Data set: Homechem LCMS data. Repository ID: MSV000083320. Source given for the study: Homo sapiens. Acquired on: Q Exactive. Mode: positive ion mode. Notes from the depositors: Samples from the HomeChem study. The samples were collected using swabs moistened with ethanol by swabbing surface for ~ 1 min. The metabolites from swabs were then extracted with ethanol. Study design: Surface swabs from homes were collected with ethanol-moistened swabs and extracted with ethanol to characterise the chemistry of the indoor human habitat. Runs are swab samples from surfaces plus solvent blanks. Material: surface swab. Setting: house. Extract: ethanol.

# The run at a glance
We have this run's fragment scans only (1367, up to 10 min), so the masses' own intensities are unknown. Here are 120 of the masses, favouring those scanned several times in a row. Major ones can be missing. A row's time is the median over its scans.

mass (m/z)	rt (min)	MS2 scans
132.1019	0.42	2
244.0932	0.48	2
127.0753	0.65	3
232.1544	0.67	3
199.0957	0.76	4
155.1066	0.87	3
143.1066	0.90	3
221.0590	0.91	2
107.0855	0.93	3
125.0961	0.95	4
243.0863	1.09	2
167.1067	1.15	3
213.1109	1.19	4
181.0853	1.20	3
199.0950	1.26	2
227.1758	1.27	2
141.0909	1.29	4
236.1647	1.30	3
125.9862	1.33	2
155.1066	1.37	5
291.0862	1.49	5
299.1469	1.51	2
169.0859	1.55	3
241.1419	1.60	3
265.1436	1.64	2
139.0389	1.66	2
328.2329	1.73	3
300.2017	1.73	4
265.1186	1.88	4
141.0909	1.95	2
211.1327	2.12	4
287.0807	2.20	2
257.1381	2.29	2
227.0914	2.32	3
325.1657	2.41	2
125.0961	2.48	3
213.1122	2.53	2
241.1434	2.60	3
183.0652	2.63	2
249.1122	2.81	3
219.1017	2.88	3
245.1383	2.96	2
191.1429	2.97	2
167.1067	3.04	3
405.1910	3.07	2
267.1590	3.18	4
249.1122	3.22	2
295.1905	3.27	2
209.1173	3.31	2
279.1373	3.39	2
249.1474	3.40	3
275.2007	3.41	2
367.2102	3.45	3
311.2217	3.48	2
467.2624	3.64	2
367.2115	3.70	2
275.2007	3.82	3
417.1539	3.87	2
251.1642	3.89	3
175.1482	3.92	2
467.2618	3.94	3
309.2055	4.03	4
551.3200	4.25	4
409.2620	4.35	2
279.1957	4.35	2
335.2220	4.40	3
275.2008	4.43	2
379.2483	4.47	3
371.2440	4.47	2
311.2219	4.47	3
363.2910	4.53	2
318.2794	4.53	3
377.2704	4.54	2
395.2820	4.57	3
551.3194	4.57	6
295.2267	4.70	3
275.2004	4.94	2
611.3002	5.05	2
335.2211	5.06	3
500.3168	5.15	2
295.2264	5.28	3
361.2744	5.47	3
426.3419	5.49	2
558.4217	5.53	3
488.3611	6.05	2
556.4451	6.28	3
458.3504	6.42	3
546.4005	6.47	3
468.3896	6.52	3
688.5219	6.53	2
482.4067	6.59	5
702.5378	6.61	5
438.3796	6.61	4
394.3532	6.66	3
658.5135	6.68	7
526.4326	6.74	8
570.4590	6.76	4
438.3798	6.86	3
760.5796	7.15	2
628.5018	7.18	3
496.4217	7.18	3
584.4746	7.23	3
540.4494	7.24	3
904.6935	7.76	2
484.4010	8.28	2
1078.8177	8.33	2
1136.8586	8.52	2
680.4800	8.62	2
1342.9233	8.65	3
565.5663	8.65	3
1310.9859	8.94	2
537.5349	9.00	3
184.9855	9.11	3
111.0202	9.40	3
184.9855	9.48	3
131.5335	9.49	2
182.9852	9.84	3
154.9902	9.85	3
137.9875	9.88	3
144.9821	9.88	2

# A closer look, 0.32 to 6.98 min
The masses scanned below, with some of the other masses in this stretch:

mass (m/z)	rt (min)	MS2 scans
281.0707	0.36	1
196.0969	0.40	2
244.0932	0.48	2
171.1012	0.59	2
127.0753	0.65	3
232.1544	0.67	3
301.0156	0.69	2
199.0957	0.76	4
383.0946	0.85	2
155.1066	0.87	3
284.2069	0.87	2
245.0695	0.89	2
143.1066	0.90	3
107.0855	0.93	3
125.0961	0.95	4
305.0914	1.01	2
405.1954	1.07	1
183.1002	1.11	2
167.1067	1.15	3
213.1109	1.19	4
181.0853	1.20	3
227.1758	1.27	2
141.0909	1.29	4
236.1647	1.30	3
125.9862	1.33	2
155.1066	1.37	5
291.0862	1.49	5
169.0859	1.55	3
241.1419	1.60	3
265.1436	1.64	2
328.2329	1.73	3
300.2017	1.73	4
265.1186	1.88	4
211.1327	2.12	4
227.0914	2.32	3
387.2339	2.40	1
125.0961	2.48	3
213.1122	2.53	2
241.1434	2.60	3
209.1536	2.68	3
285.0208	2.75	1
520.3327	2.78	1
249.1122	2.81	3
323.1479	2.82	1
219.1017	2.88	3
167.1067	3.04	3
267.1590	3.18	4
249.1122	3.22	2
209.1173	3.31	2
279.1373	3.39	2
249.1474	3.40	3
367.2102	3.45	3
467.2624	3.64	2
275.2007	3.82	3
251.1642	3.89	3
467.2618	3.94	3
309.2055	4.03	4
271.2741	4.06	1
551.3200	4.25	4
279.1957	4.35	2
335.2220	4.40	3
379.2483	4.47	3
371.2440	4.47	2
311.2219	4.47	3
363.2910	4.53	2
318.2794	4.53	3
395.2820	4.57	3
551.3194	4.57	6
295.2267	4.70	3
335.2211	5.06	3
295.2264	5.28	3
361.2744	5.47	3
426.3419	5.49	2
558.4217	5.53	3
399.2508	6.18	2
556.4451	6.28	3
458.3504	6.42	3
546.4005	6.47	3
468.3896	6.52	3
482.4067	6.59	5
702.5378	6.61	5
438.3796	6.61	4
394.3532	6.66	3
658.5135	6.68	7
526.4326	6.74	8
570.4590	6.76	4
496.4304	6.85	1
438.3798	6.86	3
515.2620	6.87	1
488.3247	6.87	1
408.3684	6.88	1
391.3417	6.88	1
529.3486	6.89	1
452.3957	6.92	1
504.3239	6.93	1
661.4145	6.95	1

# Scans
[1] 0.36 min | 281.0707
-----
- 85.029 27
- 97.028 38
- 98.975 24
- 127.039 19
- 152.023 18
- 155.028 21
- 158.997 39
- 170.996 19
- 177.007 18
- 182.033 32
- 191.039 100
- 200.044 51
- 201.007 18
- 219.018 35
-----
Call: Likely calcium adduct ion: CaC12H17O5+.

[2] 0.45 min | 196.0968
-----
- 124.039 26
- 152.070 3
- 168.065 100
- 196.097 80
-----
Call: Precursor loses C2H4 to 168.065. C10H14NO3+; most likely C10H14NO3 as [M]+. No structure assigned.
Possible structures for C10H14NO3 [M]+ (probability):
CCOC(=O)c1ccc[n+](CCO)c1 (in silico) (0.17)
CCOC(=O)c1cc[n+](CCO)cc1 (in silico) (0.04)
something else (0.79)

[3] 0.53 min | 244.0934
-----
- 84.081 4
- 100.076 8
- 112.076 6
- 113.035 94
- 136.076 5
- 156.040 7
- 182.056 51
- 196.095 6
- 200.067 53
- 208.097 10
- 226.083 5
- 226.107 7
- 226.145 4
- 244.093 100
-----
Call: Ion formula probably C9H14N3O5+. A better scan would help confirm this.

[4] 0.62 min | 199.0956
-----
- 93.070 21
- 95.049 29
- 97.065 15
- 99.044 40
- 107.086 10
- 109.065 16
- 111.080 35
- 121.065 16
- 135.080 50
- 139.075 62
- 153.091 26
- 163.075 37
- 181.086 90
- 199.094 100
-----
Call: Precursor loses H2O to 181.086, 2 H2O to 163.075, C2H4O2 to 139.075, CH2O2 + H2O to 135.080. Fragments with one fitting formula: 153.091 C9H13O2+, 135.080 C9H11O+, 111.080 C7H11O+, 99.044 C5H7O2+, 95.049 C6H7O+. No formula scored well. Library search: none.

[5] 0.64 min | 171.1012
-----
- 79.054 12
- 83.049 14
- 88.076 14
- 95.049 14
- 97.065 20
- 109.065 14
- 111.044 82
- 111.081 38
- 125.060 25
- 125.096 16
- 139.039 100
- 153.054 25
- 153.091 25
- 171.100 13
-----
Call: Precursor loses H2O to 153.091, CH2O2 to 125.096, C2H6O to 125.060, C2H4O2 to 111.081. C9H15O3+; most likely C9H14O3 as [M+H]+. No structure assigned.

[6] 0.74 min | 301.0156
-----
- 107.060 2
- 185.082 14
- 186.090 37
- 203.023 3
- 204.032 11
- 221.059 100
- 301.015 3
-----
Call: Precursor loses SO3 to 221.059. Candidate ion formulas, none certain: C10H10ClN4O3S+, score 0.39. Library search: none.

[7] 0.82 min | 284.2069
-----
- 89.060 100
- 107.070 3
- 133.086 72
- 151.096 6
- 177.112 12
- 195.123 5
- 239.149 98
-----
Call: Precursor loses C2H7N to 239.149. [M+NH4]+ of C12H26O6; best candidate, uncertain: 3,6,9,12,15-Pentaoxaheptadecan-1-ol, CCOCCOCCOCCOCCOCCO. Class: Organooxygen compounds.
Possible structures for C12H26O6 [M+NH4]+ (probability):
3,6,9,12,15-Pentaoxaheptadecan-1-ol, CCOCCOCCOCCOCCOCCO (0.55)
something else (0.45)

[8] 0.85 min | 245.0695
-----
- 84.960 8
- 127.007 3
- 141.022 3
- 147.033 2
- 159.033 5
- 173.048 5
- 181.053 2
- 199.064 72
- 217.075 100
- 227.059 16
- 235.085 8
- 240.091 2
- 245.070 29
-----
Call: Likely metal adduct ion.

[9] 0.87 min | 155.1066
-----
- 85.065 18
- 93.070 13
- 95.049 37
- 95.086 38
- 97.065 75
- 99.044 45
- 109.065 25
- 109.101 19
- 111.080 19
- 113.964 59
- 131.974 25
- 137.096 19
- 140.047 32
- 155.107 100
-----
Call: Precursor loses H2O to 137.096, C2H6O to 109.065, C4H8 to 99.044, C2H4O2 to 95.086. C9H15O2+; most likely C9H14O2 as [M+H]+. No structure assigned.

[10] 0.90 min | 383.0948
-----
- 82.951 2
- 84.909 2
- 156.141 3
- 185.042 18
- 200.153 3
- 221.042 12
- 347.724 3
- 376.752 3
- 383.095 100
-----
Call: Precursor loses C6H10O5 to 221.042. C15H20NaO10+; most likely C15H20O10 as [M+Na]+. No structure assigned.
Possible structures for C15H20O10 [M+Na]+ (probability):
COc1cc(C(=O)OC2OC(CO)C(O)C(O)C2O)cc(O)c1OC (0.08)
Glucosyringic acid, COc1cc(C(=O)O)cc(OC)c1OC1OC(CO)C(O)C(O)C1O (0.08)
Benzoic acid + 1O, 2MeO, O-Hex, COc1cc(C(=O)OC2OC(CO)C(O)C(O)C2O)cc(OC)c1O (0.07)
COc1cc(C(=O)O)cc(CO)c1OC1OC(CO)C(O)C(O)C1O (0.06)
COc1cc(C(=O)O)c(OC)cc1OC1OC(CO)C(O)C(O)C1O (in silico) (0.05)
something else (0.66)

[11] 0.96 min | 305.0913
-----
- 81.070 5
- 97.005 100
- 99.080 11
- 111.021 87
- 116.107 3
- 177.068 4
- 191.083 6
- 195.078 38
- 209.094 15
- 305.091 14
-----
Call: Ion formula probably C9H23O7P2+. Class: Organic phosphonic acids and derivatives.

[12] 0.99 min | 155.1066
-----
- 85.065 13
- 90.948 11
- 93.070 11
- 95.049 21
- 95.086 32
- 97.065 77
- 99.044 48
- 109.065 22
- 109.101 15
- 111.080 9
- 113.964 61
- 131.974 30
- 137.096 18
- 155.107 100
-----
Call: Precursor loses H2O to 137.096, C2H6O to 109.065, C4H8 to 99.044, C2H4O2 to 95.086. C9H15O2+; most likely C9H14O2 as [M+H]+. No structure assigned.

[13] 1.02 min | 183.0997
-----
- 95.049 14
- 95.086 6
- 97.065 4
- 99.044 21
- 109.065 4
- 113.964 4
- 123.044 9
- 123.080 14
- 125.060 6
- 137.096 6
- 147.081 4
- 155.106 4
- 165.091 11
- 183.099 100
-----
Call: Fragments with one fitting formula: 137.096 C9H13O+, 123.080 C8H11O+, 123.044 C7H7O2+, 99.044 C5H7O2+, 95.049 C6H7O+. No formula scored well. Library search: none.

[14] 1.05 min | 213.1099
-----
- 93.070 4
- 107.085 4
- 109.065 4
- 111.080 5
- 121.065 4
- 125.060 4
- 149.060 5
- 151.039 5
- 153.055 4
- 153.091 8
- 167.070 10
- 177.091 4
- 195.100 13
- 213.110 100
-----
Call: Precursor loses H2O to 195.100. Ion formula probably C9H18NaO4+. A better scan would help confirm this.

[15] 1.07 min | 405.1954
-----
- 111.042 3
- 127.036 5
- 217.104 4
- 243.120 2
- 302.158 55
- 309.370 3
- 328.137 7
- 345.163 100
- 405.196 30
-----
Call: Candidate ion formulas, none certain: C20H29N4O3S+, score 0.40. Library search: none.

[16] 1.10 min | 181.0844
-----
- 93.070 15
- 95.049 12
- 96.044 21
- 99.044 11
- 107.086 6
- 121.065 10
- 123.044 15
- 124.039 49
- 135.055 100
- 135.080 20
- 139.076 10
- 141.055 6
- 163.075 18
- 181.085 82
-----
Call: Fragments with one fitting formula: 135.080 C9H11O+, 124.039 C6H6NO2+, 123.044 C7H7O2+, 95.049 C6H7O+, 93.070 C7H9+. No formula scored well. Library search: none.

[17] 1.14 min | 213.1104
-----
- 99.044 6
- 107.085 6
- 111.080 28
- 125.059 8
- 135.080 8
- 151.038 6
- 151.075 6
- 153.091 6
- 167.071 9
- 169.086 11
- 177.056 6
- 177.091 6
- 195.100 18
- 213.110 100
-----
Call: Precursor loses H2O to 195.100. C9H18NaO4+; most likely C9H18O4 as [M+Na]+. No structure assigned. A better scan would help confirm this.

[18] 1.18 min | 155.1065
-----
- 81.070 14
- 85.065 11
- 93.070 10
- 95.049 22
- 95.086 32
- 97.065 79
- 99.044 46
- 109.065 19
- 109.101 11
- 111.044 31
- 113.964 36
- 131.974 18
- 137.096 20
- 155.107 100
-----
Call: Precursor loses H2O to 137.096, C2H6O to 109.065, C4H8 to 99.044, C2H4O2 to 95.086. C9H15O2+; most likely C9H14O2 as [M+H]+. No structure assigned.

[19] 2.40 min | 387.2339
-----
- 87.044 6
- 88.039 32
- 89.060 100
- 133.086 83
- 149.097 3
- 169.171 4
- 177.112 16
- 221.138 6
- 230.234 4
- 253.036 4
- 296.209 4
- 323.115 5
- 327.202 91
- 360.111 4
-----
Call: C15H35N2O9+; most likely C15H31NO9 as [M+NH4]+. No structure assigned.
Possible structures for C15H31NO9 [M+NH4]+ (probability):
NC(=O)OCCOCCOCCOCCOCCOCCOCCO (in silico) (0.20)
something else (0.80)

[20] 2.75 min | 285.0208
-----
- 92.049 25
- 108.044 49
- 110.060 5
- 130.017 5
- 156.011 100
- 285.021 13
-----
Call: Neutral formula C10H9ClN4O2S ([M+H]+); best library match Sulfachloropyridazine, SMILES Clc1ccc(NS(=O)(=O)c2ccc(N)cc2)nn1.

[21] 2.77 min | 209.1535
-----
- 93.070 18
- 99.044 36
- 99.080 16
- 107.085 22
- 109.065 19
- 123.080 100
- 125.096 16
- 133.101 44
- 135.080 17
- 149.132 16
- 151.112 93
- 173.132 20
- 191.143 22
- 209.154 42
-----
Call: Ion formula C13H21O2+; adduct and structure open.

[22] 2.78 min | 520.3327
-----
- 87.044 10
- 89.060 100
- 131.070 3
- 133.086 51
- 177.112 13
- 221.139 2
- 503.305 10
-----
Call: Putatively undecaethylene glycol (C22H46O12, [M+NH4]+): C(COCCOCCOCCOCCOCCOCCOCCOCCO)OCCOCCO. Belongs to Organooxygen compounds.

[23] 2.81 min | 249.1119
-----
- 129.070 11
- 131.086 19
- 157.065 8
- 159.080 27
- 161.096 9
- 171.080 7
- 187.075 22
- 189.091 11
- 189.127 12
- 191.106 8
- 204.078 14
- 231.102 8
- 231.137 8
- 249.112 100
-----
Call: Ion formula C14H17O4+; adduct and structure open.

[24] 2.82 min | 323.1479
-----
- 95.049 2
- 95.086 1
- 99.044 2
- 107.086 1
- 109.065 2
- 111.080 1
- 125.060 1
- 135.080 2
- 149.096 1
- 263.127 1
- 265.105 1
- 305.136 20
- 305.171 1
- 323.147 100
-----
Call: C15H24NaO6+; most likely C15H24O6 as [M+Na]+. No structure assigned.

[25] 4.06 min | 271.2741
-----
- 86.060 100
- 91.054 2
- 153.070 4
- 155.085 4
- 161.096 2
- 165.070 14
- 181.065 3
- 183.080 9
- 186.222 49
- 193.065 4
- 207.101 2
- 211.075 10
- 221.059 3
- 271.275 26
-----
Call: C16H35N2O+; most likely C16H34N2O as [M+H]+. No structure assigned.

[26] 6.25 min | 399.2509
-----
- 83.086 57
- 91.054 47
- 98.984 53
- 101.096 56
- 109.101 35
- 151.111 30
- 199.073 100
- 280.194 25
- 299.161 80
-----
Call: [M+H]+ of C18H39O7P, probably Tri(butoxyethyl)phosphate, CCCCOCCOP(=O)(OCCOCCCC)OCCOCCCC. Class: Organic phosphoric acids and derivatives.
Possible structures for C18H39O7P [M+H]+ (probability):
Tri(butoxyethyl)phosphate, CCCCOCCOP(=O)(OCCOCCCC)OCCOCCCC (0.90)
something else (0.10)

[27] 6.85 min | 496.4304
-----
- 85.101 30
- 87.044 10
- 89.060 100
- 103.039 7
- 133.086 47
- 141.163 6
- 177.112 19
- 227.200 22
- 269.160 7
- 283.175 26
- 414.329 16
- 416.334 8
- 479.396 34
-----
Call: Fragments with one fitting formula: 133.086 C6H13O3+, 103.039 C4H7O3+, 89.060 C4H9O2+, 87.044 C4H7O2+, 85.101 C6H13+. Possible markers: 133.086 (polyethylene glycol unit), 89.060 (polyethylene glycol unit). No formula scored well. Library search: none.

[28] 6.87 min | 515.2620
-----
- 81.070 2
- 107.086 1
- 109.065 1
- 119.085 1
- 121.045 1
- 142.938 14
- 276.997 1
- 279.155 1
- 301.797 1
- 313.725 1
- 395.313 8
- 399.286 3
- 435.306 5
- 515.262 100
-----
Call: Precursor loses SO3 to 435.306. Fragments with one fitting formula: 109.065 C7H9O+, 107.086 C8H11+, 81.070 C6H9+. No formula scored well. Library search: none.

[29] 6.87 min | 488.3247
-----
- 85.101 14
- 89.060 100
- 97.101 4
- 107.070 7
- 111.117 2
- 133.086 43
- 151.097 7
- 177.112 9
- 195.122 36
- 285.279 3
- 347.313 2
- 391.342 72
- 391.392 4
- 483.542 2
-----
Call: Likely CCCCCCCCCCCCCCOCCOCCOCCOCCOS(=O)(=O)O or a close isomer (C22H46O8S, [M+NH4]+). Class: Organic sulfuric acids and derivatives.

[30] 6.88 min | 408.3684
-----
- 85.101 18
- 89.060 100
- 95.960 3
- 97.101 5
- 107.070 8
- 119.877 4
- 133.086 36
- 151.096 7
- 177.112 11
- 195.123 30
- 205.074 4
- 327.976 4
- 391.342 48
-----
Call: Precursor loses NH3 to 391.342. Tentatively 2-[2-[2-(2-tetradecoxyethoxy)ethoxy]ethoxy]ethanol, CCCCCCCCCCCCCCOCCOCCOCCOCCO or a related isomer (C22H46O5, [M+NH4]+). Class: Organooxygen compounds.

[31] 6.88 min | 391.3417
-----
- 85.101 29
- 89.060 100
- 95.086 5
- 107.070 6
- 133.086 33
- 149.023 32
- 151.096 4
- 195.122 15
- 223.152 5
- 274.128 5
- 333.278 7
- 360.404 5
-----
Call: Comes out with scan 30, and together they fit one molecule, C22H46O5, as [M+NH4]+ there and [M+H]+ here. Tentatively 2-[2-[2-(2-tetradecoxyethoxy)ethoxy]ethoxy]ethanol, CCCCCCCCCCCCCCOCCOCCOCCOCCO or a related isomer (C22H46O5, [M+H]+). Class: Organooxygen compounds.

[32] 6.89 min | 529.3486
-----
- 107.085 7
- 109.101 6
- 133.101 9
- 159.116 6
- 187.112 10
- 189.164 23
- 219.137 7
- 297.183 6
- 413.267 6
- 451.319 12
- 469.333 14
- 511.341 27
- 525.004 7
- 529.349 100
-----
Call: Ion formula probably C30H50NaO6+. A better scan would help confirm this.

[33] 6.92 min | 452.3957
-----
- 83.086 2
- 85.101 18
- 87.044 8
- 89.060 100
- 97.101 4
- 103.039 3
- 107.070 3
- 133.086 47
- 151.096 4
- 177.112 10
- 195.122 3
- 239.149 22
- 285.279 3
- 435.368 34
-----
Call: Precursor loses NH3 to 435.368. Likely CCCCCCCCCCCCCCOCCOCCOCCOCCOCCO or a close isomer (C24H50O6, [M+NH4]+). Class: Organooxygen compounds.

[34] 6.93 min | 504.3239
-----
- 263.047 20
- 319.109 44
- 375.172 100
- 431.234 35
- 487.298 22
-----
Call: Precursor loses NH3 to 487.298. [M+NH4]+ of C29H43O4P; best candidate, uncertain: CC(C)(C)c1cc2c(c(C(C)(C)C)c1)OP(=O)(O)Oc1c(cc(C(C)(C)C)cc1C(C)(C)C)C2.
Possible structures for C29H43O4P [M+NH4]+ (probability):
CC(C)(C)c1cc2c(c(C(C)(C)C)c1)OP(=O)(O)Oc1c(cc(C(C)(C)C)cc1C(C)(C)C)C2 (0.63)
something else (0.37)

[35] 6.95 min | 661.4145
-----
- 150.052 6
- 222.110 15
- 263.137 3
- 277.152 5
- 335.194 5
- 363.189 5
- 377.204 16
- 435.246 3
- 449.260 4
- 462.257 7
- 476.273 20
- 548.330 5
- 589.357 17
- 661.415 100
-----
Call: C33H58N4NaO8+; most likely C33H58N4O8 as [M+Na]+. No structure assigned. Class: Peptidomimetics.
Possible structures for C33H58N4O8 [M+Na]+ (probability):
Sporidesmolide-I, CC(C)CC1N=C(O)C(C(C)C)N=C(O)C(C(C)C)OC(=O)C(CC(C)C)N(C)C(=O)C(C(C)C)N=C(O)C(C(C)C)OC1=O (0.16)
CC(C)CC1NC(=O)C(C(C)C)NC(=O)CC(C)COC(=O)C(CC(C)C)N(C)C(=O)C(C(C)C)NC(=O)C(C(C)C)OC1=O (0.14)
something else (0.70)

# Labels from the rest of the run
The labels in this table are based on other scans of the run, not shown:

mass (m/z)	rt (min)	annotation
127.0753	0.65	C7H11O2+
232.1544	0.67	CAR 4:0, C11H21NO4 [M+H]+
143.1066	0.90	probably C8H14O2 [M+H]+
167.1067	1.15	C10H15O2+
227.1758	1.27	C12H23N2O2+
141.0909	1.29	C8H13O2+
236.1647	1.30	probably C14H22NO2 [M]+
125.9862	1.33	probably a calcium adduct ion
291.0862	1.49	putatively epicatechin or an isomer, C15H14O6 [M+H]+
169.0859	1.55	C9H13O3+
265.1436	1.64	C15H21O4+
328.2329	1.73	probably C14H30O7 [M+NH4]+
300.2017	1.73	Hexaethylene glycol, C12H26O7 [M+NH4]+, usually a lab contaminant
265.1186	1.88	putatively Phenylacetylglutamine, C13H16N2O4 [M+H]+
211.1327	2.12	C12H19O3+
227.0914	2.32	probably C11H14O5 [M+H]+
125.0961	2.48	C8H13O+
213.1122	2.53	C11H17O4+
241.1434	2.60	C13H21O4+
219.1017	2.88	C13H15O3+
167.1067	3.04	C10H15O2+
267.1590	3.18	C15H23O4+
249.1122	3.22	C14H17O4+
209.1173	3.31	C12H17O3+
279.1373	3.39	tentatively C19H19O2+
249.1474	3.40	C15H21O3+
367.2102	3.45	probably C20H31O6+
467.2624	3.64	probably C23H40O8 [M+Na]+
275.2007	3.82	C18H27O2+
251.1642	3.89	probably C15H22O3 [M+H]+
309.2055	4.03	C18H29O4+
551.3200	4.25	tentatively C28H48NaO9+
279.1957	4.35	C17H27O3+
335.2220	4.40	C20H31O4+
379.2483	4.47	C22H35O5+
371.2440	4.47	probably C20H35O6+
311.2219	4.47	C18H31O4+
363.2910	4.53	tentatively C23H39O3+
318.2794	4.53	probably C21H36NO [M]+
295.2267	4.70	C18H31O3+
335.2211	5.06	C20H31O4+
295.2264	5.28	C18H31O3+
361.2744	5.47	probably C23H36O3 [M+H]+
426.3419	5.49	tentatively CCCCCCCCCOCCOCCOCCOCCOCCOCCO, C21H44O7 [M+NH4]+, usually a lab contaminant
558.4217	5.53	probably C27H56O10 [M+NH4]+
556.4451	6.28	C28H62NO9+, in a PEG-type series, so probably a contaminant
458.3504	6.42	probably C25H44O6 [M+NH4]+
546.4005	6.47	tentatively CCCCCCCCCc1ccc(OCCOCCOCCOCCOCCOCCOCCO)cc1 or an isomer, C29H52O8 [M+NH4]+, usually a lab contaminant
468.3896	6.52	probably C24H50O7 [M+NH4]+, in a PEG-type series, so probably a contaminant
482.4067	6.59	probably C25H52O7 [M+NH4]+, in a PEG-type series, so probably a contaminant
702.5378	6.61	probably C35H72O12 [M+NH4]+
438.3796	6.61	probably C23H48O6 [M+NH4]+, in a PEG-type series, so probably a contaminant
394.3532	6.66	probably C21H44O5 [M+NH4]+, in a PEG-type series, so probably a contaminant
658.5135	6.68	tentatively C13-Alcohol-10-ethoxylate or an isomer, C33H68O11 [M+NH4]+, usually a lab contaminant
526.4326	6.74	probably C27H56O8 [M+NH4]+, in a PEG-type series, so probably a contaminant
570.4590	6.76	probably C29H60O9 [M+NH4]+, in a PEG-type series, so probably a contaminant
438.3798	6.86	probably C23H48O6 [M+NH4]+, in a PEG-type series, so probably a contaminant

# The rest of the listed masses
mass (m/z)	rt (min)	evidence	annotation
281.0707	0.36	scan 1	probably a calcium adduct ion
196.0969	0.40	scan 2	probably C10H14NO3 [M]+
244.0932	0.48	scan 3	tentatively C9H14N3O5+
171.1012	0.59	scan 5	probably C9H14O3 [M+H]+
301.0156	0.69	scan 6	no label
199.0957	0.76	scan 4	no label
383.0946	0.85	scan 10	probably C15H20O10 [M+Na]+
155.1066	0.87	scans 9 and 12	probably C9H14O2 [M+H]+
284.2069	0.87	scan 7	tentatively 3,6,9,12,15-Pentaoxaheptadecan-1-ol, C12H26O6 [M+NH4]+, usually a lab contaminant
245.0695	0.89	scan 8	probably a metal adduct ion
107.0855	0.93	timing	probably [M+H-2H2O]+ of the molecule that gives 143.1066 (C8H14O2)
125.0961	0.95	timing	probably [M+H-H2O]+ of the molecule that gives 143.1066 (C8H14O2)
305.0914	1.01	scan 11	tentatively C9H23O7P2+
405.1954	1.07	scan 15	no label
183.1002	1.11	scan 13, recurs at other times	no label (perhaps background, or a peak's tail)
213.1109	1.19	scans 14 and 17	probably C9H18O4 [M+Na]+
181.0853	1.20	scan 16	no label
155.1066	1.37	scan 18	probably C9H14O2 [M+H]+
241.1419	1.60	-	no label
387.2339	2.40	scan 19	probably C15H31NO9 [M+NH4]+
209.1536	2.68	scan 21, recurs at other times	C13H21O2+ (perhaps background, or a peak's tail)
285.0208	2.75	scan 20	putatively Sulfachloropyridazine, C10H9ClN4O2S [M+H]+, often an added standard
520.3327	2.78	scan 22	putatively undecaethylene glycol, C22H46O12 [M+NH4]+, usually a lab contaminant
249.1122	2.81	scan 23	C14H17O4+
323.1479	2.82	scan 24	probably C15H24O6 [M+Na]+
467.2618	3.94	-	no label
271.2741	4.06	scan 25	probably C16H34N2O [M+H]+
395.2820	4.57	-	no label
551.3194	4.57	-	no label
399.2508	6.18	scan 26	likely Tri(butoxyethyl)phosphate, C18H39O7P [M+H]+, usually a lab contaminant
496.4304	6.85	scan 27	no label
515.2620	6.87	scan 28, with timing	probably [M+2Na-H]+ of the molecule that gives 488.3247 (likely CCCCCCCCCCCCCCOCCOCCOCCOCCOS(=O)(=O)O or an isomer), usually a lab contaminant
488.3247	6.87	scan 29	likely CCCCCCCCCCCCCCOCCOCCOCCOCCOS(=O)(=O)O or an isomer, C22H46O8S [M+NH4]+, usually a lab contaminant
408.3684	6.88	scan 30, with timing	probably [M+NH4]+ of the molecule that gives 391.3417 (C22H46O5), usually a lab contaminant
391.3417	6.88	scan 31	tentatively 2-[2-[2-(2-tetradecoxyethoxy)ethoxy]ethoxy]ethanol or an isomer, C22H46O5 [M+H]+, usually a lab contaminant
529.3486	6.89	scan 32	tentatively C30H50NaO6+
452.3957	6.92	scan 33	likely CCCCCCCCCCCCCCOCCOCCOCCOCCOCCO or an isomer, C24H50O6 [M+NH4]+, usually a lab contaminant
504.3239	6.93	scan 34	tentatively CC(C)(C)c1cc2c(c(C(C)(C)C)c1)OP(=O)(O)Oc1c(cc(C(C)(C)C)cc1C(C)(C)C)C2, C29H43O4P [M+NH4]+, usually a lab contaminant
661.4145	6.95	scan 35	probably C33H58N4O8 [M+Na]+

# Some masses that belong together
- At 0.90 min, 3 masses probably come from one molecule, C8H14O2: 143.1066 [M+H]+, 125.0961 [M+H-H2O]+ and 107.0855 [M+H-2H2O]+.
- At 6.87 min, 2 masses probably come from one molecule, likely CCCCCCCCCCCCCCOCCOCCOCCOCCOS(=O)(=O)O or an isomer (C22H46O8S), usually a lab contaminant: 488.3247 [M+NH4]+ and 515.2620 [M+2Na-H]+.
- At 6.88 min, 2 masses probably come from one molecule, tentatively 2-[2-[2-(2-tetradecoxyethoxy)ethoxy]ethoxy]ethanol or an isomer (C22H46O5), usually a lab contaminant: 391.3417 [M+H]+ and 408.3684 [M+NH4]+.